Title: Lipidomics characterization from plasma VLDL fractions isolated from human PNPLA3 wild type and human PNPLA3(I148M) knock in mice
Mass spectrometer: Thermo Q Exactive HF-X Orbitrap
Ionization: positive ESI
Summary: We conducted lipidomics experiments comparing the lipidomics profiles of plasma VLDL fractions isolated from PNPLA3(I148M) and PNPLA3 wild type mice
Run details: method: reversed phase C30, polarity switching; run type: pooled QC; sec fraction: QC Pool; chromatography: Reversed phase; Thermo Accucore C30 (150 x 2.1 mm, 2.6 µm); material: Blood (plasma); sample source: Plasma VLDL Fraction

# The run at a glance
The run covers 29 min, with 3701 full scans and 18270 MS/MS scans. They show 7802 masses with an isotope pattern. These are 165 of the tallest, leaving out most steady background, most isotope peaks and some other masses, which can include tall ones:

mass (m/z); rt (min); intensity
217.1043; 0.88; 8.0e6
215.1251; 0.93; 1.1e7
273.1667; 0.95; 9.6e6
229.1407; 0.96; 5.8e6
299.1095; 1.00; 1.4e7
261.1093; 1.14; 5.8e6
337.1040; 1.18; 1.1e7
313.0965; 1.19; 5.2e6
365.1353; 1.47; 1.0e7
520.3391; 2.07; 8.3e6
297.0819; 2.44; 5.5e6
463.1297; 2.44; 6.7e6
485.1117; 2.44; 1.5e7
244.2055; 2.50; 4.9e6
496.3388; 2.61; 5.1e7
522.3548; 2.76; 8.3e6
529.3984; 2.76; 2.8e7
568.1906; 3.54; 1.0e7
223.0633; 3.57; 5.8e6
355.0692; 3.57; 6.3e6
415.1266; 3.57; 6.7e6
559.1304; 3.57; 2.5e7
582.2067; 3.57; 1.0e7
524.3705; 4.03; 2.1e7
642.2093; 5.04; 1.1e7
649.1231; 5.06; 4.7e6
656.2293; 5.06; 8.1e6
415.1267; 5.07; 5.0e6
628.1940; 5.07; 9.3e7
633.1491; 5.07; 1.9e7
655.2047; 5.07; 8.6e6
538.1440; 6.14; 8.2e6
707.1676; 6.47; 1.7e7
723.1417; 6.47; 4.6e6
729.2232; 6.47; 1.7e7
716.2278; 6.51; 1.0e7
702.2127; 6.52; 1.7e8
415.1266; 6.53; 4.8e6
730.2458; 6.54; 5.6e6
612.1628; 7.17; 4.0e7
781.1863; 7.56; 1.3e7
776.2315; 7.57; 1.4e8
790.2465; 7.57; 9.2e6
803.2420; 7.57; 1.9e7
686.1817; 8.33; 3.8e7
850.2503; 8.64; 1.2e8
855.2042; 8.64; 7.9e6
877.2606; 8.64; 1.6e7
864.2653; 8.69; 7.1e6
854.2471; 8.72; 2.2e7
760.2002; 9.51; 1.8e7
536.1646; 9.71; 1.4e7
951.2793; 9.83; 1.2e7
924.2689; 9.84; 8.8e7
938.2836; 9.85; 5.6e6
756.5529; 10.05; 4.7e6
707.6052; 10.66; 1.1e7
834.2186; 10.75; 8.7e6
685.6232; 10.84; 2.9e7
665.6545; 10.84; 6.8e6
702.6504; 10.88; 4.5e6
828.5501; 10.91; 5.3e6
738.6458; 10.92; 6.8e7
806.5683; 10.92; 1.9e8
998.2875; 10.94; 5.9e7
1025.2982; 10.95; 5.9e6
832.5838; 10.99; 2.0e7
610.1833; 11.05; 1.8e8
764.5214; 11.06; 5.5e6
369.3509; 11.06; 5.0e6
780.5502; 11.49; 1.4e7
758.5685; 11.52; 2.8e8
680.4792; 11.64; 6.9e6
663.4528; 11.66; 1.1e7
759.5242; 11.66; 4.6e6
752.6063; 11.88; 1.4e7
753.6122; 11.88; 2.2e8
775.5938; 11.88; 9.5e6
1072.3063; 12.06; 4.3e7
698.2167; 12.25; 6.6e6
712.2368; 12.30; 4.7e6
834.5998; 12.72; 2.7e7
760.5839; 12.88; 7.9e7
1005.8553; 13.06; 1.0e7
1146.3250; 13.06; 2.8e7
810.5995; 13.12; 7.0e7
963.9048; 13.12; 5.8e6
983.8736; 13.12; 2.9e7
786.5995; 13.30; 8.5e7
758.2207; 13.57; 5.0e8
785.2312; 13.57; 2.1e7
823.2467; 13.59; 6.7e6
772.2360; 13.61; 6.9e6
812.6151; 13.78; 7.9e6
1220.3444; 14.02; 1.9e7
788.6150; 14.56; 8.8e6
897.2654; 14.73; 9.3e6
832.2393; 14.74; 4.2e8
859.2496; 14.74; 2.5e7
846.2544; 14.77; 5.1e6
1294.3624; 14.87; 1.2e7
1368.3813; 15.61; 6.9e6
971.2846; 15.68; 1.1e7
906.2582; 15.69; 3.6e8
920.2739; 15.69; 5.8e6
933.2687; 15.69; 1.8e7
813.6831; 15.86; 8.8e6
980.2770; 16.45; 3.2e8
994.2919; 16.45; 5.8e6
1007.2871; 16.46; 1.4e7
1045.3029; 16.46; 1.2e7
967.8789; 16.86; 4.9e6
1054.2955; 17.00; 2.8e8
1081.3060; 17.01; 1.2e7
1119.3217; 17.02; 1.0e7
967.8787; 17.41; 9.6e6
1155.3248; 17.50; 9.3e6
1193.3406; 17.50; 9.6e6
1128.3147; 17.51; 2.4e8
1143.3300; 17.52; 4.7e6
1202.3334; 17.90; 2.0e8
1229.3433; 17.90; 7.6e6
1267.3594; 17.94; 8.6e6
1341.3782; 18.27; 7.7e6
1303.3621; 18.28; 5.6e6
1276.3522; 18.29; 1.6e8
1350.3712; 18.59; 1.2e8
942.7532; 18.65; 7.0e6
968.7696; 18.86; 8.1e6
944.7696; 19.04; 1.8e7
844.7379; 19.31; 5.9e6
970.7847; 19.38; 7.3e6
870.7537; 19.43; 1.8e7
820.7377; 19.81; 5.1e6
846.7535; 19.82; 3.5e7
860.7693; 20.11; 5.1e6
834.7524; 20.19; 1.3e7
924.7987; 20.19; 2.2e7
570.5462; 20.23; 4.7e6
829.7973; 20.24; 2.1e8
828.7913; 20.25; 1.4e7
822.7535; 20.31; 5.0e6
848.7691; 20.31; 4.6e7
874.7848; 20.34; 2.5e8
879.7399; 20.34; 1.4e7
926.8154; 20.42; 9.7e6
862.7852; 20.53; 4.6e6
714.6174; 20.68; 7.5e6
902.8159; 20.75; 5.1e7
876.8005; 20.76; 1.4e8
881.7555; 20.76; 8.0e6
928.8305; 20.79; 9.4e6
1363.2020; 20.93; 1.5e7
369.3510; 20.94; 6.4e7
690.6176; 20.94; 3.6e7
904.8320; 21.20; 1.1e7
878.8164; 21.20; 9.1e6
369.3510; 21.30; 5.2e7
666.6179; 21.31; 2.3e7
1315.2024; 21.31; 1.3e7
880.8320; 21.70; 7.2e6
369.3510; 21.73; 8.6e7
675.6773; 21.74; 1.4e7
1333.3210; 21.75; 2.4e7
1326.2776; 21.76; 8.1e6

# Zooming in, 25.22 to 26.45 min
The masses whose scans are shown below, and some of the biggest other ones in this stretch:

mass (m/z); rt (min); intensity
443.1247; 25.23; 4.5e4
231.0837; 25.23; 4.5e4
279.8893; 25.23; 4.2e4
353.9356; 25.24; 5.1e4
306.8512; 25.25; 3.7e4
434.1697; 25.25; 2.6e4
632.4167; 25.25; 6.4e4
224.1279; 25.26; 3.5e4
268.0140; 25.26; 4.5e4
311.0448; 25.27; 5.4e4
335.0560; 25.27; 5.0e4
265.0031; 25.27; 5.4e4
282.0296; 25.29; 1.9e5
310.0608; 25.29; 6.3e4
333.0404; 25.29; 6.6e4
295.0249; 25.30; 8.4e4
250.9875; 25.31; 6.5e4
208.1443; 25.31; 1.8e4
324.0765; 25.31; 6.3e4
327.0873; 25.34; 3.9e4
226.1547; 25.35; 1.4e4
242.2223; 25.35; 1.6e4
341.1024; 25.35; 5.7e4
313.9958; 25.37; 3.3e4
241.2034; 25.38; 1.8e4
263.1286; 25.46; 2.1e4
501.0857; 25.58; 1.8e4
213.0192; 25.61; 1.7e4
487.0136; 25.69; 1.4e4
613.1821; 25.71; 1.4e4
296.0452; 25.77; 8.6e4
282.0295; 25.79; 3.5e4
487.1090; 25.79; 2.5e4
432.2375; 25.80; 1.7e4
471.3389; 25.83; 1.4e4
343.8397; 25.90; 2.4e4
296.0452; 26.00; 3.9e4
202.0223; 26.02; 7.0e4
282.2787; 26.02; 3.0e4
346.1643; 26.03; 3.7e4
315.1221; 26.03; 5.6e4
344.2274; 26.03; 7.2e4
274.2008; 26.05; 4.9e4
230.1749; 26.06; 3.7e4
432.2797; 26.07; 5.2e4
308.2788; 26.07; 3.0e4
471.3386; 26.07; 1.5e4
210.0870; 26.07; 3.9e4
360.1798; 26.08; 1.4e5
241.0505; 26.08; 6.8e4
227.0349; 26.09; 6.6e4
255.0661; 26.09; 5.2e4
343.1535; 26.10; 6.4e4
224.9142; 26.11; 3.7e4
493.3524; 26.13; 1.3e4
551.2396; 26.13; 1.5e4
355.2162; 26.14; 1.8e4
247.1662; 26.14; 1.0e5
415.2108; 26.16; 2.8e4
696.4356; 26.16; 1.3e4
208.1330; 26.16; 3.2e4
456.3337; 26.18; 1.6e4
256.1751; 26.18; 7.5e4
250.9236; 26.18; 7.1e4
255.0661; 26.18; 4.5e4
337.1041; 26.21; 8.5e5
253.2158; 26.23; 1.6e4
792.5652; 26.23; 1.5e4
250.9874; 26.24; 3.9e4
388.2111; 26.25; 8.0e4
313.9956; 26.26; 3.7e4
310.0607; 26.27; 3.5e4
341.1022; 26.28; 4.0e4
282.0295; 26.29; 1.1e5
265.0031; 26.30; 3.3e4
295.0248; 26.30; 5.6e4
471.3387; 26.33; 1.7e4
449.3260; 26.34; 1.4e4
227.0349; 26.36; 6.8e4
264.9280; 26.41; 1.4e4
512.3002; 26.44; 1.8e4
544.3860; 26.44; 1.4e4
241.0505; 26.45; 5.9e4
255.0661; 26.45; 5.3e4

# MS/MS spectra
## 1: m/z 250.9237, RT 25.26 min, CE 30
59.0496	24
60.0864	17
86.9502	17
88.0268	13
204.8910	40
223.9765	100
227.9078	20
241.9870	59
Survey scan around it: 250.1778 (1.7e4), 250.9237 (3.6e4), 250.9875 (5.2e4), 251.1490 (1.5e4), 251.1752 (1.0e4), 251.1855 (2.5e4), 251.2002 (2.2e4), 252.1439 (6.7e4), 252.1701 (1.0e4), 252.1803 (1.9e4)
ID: Reads as inorganic or metal-containing ion. Confidence 0.65. The spectrum may be mixed.

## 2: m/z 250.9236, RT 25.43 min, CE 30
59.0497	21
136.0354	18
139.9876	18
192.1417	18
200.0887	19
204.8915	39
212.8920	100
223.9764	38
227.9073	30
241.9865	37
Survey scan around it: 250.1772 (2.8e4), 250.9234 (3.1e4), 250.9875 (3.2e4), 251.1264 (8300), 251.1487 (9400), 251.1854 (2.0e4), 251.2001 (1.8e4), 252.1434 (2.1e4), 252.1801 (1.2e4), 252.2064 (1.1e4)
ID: Reads as inorganic or metal-containing ion. Confidence 0.65. The spectrum may be mixed.

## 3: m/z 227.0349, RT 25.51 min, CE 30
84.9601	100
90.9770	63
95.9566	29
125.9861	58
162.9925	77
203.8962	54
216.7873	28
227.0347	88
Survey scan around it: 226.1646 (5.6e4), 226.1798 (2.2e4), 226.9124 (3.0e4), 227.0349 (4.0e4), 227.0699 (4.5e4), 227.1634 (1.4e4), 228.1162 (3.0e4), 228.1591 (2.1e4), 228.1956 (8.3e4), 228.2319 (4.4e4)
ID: Reads as inorganic or metal-containing ion. Confidence 0.80. The spectrum may be mixed.

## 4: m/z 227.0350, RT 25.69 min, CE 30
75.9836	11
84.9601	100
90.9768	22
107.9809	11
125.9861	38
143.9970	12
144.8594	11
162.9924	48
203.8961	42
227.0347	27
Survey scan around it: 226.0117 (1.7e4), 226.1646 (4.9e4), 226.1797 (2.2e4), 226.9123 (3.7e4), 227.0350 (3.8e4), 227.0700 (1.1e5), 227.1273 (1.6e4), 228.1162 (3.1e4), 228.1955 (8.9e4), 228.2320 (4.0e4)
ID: Reads as inorganic or metal-containing ion. Confidence 0.80. The spectrum may be mixed.

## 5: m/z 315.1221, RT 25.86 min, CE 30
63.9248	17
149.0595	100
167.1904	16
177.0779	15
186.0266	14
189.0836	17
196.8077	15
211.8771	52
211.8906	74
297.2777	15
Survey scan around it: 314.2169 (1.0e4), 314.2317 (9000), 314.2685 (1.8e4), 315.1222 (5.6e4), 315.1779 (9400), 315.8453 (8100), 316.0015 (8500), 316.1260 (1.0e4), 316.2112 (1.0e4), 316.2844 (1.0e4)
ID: Best ion formula, uncertain: C18H19O5+. Another ion of the same compound would help confirm this. Much of the strong signal is not assigned to this ion.

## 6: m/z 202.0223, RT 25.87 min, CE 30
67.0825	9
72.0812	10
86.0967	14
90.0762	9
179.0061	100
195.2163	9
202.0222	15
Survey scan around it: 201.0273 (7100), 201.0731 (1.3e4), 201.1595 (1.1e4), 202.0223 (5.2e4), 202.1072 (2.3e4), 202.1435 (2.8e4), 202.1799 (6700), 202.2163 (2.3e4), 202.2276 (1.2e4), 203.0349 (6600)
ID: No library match. No confident formula. The spectrum may be mixed.

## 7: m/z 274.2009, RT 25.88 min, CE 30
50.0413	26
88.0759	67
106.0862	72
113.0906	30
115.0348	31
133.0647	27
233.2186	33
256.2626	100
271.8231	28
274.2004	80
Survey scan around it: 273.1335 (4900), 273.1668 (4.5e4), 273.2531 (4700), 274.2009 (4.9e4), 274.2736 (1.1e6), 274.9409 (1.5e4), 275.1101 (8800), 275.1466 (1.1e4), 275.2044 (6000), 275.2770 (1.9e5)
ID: Best ion formula, uncertain: C14H28NO4+. The call may need more than this one scan. The spectrum may be mixed.

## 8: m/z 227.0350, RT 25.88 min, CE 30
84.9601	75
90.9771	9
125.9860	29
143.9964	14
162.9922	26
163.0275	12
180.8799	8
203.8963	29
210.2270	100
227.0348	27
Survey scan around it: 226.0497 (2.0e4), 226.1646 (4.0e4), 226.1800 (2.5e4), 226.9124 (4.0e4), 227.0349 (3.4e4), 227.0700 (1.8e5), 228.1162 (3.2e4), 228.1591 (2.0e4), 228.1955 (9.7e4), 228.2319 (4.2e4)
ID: Reads as inorganic or metal-containing ion. Confidence 0.80. The spectrum may be mixed.

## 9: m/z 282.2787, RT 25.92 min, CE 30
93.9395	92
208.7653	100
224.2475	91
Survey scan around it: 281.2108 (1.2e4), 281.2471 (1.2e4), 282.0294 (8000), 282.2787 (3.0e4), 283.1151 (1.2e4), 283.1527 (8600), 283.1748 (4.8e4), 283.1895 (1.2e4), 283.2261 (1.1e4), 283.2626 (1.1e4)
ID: Best ion formula, uncertain: C18H36NO+. Much of the strong signal is not assigned to this ion. The spectrum may be mixed.

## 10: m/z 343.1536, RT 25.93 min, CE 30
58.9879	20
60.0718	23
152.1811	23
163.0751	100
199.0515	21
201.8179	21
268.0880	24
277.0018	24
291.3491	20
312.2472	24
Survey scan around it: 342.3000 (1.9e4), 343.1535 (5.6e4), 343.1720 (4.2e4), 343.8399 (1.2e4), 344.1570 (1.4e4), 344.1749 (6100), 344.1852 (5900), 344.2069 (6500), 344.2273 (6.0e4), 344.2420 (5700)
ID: Best ion formula, uncertain: C20H23O5+. Much of the strong signal is not assigned to this ion.

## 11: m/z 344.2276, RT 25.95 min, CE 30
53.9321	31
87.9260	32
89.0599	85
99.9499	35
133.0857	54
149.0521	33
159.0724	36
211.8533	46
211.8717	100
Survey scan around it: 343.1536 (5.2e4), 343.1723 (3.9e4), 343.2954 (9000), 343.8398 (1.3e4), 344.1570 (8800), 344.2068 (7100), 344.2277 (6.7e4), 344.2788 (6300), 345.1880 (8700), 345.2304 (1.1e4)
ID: Best ion formula, uncertain: C14H34NO8+. Much of the strong signal is not assigned to this ion.

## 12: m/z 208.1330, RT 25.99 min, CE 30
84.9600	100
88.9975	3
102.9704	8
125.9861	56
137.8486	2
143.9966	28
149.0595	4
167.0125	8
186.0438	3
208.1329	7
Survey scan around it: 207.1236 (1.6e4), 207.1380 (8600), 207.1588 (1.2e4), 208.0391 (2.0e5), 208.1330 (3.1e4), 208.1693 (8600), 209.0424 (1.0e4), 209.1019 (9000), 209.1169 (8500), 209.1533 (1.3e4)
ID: Best ion formula, uncertain: C12H18NO2+. The call may need more than this one scan. Much of the strong signal is not assigned to this ion. The spectrum may be mixed.

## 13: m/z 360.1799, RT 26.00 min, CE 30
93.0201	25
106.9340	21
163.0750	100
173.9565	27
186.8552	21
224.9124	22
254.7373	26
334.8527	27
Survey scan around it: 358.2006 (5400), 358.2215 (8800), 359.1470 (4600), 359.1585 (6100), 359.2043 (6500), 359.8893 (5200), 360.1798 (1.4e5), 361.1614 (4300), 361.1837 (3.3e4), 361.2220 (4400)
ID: Best ion formula, uncertain: C20H26NO5+. A better scan would help confirm this. Much of the strong signal is not assigned to this ion.

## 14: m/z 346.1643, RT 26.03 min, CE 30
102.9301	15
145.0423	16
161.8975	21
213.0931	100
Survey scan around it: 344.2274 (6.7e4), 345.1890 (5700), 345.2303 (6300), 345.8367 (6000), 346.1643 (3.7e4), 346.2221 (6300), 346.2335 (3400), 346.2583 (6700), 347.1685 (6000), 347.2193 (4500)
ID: Best ion formula, uncertain: C19H24NO5+.

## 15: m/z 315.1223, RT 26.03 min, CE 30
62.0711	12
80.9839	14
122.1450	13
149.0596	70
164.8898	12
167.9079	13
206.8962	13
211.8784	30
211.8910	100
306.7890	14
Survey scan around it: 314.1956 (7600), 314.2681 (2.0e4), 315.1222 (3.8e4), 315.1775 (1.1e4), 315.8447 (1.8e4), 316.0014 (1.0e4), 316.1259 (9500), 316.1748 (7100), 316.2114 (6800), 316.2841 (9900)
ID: Best ion formula, uncertain: C18H19O5+. Another ion of the same compound would help confirm this. Much of the strong signal is not assigned to this ion.

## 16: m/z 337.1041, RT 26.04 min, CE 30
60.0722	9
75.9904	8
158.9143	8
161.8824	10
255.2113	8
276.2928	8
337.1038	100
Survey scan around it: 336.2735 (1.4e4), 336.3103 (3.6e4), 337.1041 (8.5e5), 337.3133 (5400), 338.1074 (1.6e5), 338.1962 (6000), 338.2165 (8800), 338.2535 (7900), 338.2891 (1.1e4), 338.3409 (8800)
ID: Best ion formula, uncertain: C18H18NaO5+. Another ion of the same compound would help confirm this.

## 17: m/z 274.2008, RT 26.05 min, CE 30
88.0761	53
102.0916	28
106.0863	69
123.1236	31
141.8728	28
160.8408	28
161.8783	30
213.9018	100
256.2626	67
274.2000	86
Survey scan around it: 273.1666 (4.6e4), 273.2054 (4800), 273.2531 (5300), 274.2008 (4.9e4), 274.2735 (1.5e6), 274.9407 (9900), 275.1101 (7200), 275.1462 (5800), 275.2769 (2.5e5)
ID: Best ion formula, uncertain: C14H28NO4+. The call may need more than this one scan. The spectrum may be mixed.

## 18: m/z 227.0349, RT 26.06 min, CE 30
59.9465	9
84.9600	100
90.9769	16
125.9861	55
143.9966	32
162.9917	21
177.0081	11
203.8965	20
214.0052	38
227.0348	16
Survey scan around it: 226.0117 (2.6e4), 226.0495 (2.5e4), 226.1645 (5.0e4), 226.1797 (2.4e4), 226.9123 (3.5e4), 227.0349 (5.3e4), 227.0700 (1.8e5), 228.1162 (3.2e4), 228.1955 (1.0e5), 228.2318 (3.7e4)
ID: Reads as inorganic or metal-containing ion. Confidence 0.80. The spectrum may be mixed.

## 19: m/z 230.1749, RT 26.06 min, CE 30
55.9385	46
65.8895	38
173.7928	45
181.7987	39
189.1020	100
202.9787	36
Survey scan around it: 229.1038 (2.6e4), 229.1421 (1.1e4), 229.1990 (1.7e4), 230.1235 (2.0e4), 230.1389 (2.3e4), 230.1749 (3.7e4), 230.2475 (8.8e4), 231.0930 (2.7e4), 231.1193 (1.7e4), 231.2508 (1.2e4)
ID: Best ion formula, uncertain: C12H24NO3+. The spectrum may be mixed.

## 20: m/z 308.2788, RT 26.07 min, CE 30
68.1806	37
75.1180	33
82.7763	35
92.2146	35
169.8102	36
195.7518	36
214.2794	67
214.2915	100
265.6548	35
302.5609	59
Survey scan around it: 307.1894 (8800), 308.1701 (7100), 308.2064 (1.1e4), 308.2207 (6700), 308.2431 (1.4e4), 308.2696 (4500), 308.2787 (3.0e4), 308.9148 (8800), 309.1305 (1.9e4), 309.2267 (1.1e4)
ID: Best ion formula, uncertain: C16H38NO4+. Another ion of the same compound would help confirm this. Much of the strong signal is not assigned to this ion. The spectrum may be mixed.

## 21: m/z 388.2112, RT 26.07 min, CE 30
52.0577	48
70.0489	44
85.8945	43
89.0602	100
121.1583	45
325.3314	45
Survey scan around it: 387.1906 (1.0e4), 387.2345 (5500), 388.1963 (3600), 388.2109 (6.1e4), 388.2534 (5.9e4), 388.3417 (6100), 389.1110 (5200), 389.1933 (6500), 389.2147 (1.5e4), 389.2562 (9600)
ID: Best ion formula, uncertain: C22H30NO5+. Much of the strong signal is not assigned to this ion. The spectrum may be mixed.

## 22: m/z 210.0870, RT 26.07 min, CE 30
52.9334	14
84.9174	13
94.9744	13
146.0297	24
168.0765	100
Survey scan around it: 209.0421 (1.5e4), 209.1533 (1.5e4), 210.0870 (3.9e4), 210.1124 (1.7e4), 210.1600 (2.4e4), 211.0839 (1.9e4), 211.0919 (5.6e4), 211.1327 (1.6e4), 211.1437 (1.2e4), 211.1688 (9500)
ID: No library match. No confident formula. Mass differences fit C2H2O to 168.0765. Fragments with one fitting formula: 168.0765 C7H10N3O2+. The spectrum may be mixed.

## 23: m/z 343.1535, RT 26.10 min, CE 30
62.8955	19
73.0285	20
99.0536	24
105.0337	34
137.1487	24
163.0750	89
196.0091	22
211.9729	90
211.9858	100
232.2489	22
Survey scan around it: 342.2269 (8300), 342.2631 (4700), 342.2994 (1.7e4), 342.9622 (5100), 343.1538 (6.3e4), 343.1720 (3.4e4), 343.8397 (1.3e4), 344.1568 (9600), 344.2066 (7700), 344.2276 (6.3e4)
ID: Best ion formula, uncertain: C20H23O5+. Much of the strong signal is not assigned to this ion.

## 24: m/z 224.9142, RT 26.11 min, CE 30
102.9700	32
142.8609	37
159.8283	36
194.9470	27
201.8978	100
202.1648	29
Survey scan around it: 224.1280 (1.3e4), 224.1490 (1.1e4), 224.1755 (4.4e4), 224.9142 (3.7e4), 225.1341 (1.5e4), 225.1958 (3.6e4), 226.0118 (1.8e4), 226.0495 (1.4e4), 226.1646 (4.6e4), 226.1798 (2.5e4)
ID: Reads as inorganic or metal-containing ion. Confidence 0.65. The spectrum may be mixed.

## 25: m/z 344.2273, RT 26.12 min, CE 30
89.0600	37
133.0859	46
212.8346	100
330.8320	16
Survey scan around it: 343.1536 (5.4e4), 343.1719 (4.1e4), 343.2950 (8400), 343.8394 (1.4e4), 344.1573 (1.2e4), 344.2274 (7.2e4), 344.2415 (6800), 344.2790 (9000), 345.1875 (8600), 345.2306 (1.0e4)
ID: Best ion formula, uncertain: C14H34NO8+. Much of the strong signal is not assigned to this ion.

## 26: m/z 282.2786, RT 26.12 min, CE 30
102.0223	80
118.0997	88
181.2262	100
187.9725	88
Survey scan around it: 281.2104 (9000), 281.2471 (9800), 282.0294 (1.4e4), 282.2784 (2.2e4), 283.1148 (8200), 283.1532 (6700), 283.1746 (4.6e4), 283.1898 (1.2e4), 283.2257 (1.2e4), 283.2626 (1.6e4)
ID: Best ion formula, uncertain: C18H36NO+. Much of the strong signal is not assigned to this ion. The spectrum may be mixed.

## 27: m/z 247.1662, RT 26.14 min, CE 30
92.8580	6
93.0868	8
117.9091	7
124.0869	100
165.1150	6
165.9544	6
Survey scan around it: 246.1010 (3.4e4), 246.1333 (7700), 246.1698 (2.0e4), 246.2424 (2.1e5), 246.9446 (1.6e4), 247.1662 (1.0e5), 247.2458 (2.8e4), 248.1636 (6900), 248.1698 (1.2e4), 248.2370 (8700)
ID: Possibly a dimer of the ion at 124.0869. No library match. Candidate ion formulas, none certain: C12H19N6+, score 0.32. Fragments with one fitting formula: 124.0869 C6H10N3+.

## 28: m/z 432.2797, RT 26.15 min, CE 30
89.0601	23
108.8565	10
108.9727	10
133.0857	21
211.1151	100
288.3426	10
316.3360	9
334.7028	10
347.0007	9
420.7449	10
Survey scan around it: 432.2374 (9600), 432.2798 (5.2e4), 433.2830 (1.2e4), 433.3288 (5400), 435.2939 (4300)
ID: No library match. No confident formula. Fragments with one fitting formula: 133.0857 C6H13O3+, 89.0601 C4H9O2+.

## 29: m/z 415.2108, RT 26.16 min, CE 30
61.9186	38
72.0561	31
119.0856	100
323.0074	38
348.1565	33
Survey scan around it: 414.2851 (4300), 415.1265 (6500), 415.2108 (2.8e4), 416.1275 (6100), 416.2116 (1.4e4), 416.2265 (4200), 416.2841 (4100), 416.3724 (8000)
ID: Best ion formula, uncertain: C24H31O6+. Confidence 0.62.
Annotated peaks: m/z 348.1565 C19H24O6+•; m/z 119.0856 C9H11+
Candidates, with the chance of each: Schizandrin, COc1cc2c(c(OC)c1OC)-c1c(cc(OC)c(OC)c1OC)CC(C)(O)C(C)C2 as [M+H-H2O]+: 0.26; Dimethyldibenzylidene sorbitol, Cc1ccc(C2OC3COC(c4ccc(C)c(C)c4)OC3C(C(O)CO)O2)cc1C as [M+H]+: 0.04; not listed: 0.70

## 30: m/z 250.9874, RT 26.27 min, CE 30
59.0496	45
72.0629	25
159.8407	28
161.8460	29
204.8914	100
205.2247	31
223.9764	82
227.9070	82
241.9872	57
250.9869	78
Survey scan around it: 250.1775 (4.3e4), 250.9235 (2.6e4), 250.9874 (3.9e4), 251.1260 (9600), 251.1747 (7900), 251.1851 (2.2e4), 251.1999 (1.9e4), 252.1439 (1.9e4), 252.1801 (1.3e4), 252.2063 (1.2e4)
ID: Reads as inorganic or metal-containing ion. Confidence 0.80. The spectrum may be mixed.

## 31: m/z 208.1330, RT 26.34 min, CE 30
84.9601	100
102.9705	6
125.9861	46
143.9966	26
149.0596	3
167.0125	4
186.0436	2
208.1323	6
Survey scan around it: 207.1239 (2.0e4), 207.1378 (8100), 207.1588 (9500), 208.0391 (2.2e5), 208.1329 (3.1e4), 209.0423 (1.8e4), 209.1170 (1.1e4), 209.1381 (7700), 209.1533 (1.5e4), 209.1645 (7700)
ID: Best ion formula, uncertain: C12H18NO2+. The call may need more than this one scan. Much of the strong signal is not assigned to this ion. The spectrum may be mixed.

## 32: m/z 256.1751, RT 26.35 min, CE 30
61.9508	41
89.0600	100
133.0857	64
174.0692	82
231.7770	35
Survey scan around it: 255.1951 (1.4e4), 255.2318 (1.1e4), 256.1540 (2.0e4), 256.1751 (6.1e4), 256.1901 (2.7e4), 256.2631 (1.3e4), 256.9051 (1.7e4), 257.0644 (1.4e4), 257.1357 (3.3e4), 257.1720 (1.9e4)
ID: Tentatively pentaethylene glycol, OCCOCCOCCOCCOCCO (C10H22O6, [M+NH4]+). Another ion of the same compound would help confirm this. Confidence 0.51. The spectrum may be mixed.
Annotated peaks: m/z 133.0857 C6H13O3+; m/z 89.0600 C4H9O2+

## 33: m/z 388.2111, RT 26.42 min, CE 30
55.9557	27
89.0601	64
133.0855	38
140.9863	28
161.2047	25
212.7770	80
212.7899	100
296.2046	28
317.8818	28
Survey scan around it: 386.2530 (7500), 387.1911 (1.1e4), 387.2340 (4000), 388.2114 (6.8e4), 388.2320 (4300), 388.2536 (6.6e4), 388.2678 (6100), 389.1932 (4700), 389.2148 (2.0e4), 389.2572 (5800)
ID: Best ion formula, uncertain: C22H30NO5+. Much of the strong signal is not assigned to this ion. The spectrum may be mixed.

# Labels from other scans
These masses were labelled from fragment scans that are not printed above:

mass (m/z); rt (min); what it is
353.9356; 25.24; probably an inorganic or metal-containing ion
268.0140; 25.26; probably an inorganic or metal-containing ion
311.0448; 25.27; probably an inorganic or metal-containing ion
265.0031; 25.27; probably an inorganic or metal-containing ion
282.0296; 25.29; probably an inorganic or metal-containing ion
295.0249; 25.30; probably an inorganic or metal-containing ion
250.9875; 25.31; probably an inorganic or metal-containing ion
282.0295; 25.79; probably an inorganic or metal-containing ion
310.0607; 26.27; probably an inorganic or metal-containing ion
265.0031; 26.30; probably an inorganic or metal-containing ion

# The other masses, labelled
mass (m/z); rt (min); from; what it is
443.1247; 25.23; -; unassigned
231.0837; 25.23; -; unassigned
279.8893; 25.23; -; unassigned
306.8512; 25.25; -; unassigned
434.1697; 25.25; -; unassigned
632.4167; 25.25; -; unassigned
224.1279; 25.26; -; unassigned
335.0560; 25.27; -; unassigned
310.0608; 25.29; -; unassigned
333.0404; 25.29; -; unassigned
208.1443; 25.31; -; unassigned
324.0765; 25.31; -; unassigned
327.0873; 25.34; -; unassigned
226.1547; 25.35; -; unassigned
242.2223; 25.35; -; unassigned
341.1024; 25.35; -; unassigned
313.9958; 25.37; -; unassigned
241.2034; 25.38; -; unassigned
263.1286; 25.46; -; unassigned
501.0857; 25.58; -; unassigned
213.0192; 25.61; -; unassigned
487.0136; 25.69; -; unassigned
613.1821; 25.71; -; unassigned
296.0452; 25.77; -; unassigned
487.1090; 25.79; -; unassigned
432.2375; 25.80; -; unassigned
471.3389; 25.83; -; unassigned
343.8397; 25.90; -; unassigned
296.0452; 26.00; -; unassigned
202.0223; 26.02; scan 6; unassigned
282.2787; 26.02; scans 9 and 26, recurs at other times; tentatively C18H36NO+ (the spectrum may be mixed) (perhaps background, or a peak's tail)
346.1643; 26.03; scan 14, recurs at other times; tentatively C19H24NO5+ (perhaps background, or a peak's tail)
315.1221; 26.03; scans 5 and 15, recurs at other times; tentatively C18H19O5+ (the spectrum may be mixed) (perhaps background, or a peak's tail)
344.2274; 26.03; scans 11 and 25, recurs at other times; tentatively C14H34NO8+ (the spectrum may be mixed) (perhaps background, or a peak's tail)
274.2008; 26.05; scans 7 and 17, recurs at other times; tentatively C14H28NO4+ (the spectrum may be mixed) (perhaps background, or a peak's tail)
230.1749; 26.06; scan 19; tentatively C12H24NO3+ (the spectrum may be mixed)
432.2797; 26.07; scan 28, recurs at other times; unassigned (perhaps background, or a peak's tail)
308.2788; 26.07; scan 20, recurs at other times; tentatively C16H38NO4+ (the spectrum may be mixed) (perhaps background, or a peak's tail)
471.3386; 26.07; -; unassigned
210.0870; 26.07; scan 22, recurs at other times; unassigned (perhaps background, or a peak's tail)
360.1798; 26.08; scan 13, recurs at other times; tentatively C20H26NO5+ (the spectrum may be mixed) (perhaps background, or a peak's tail)
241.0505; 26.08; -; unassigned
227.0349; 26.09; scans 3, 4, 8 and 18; probably an inorganic or metal-containing ion
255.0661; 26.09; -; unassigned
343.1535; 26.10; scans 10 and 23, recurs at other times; tentatively C20H23O5+ (the spectrum may be mixed) (perhaps background, or a peak's tail)
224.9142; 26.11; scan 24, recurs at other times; probably an inorganic or metal-containing ion (perhaps background, or a peak's tail)
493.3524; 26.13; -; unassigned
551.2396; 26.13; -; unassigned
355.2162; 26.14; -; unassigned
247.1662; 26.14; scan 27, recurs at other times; unassigned (perhaps background, or a peak's tail)
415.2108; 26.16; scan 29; tentatively C24H31O6+
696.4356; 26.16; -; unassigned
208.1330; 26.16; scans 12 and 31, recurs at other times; tentatively C12H18NO2+ (the spectrum may be mixed) (perhaps background, or a peak's tail)
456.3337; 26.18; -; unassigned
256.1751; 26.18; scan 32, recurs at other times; tentatively pentaethylene glycol, C10H22O6 [M+NH4]+ (the spectrum may be mixed), usually a lab contaminant (perhaps background, or a peak's tail)
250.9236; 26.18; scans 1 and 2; probably an inorganic or metal-containing ion
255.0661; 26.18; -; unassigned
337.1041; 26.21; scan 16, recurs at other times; tentatively C18H18NaO5+ (perhaps background, or a peak's tail)
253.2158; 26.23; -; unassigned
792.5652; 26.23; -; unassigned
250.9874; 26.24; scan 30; probably an inorganic or metal-containing ion
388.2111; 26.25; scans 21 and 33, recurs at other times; tentatively C22H30NO5+ (the spectrum may be mixed) (perhaps background, or a peak's tail)
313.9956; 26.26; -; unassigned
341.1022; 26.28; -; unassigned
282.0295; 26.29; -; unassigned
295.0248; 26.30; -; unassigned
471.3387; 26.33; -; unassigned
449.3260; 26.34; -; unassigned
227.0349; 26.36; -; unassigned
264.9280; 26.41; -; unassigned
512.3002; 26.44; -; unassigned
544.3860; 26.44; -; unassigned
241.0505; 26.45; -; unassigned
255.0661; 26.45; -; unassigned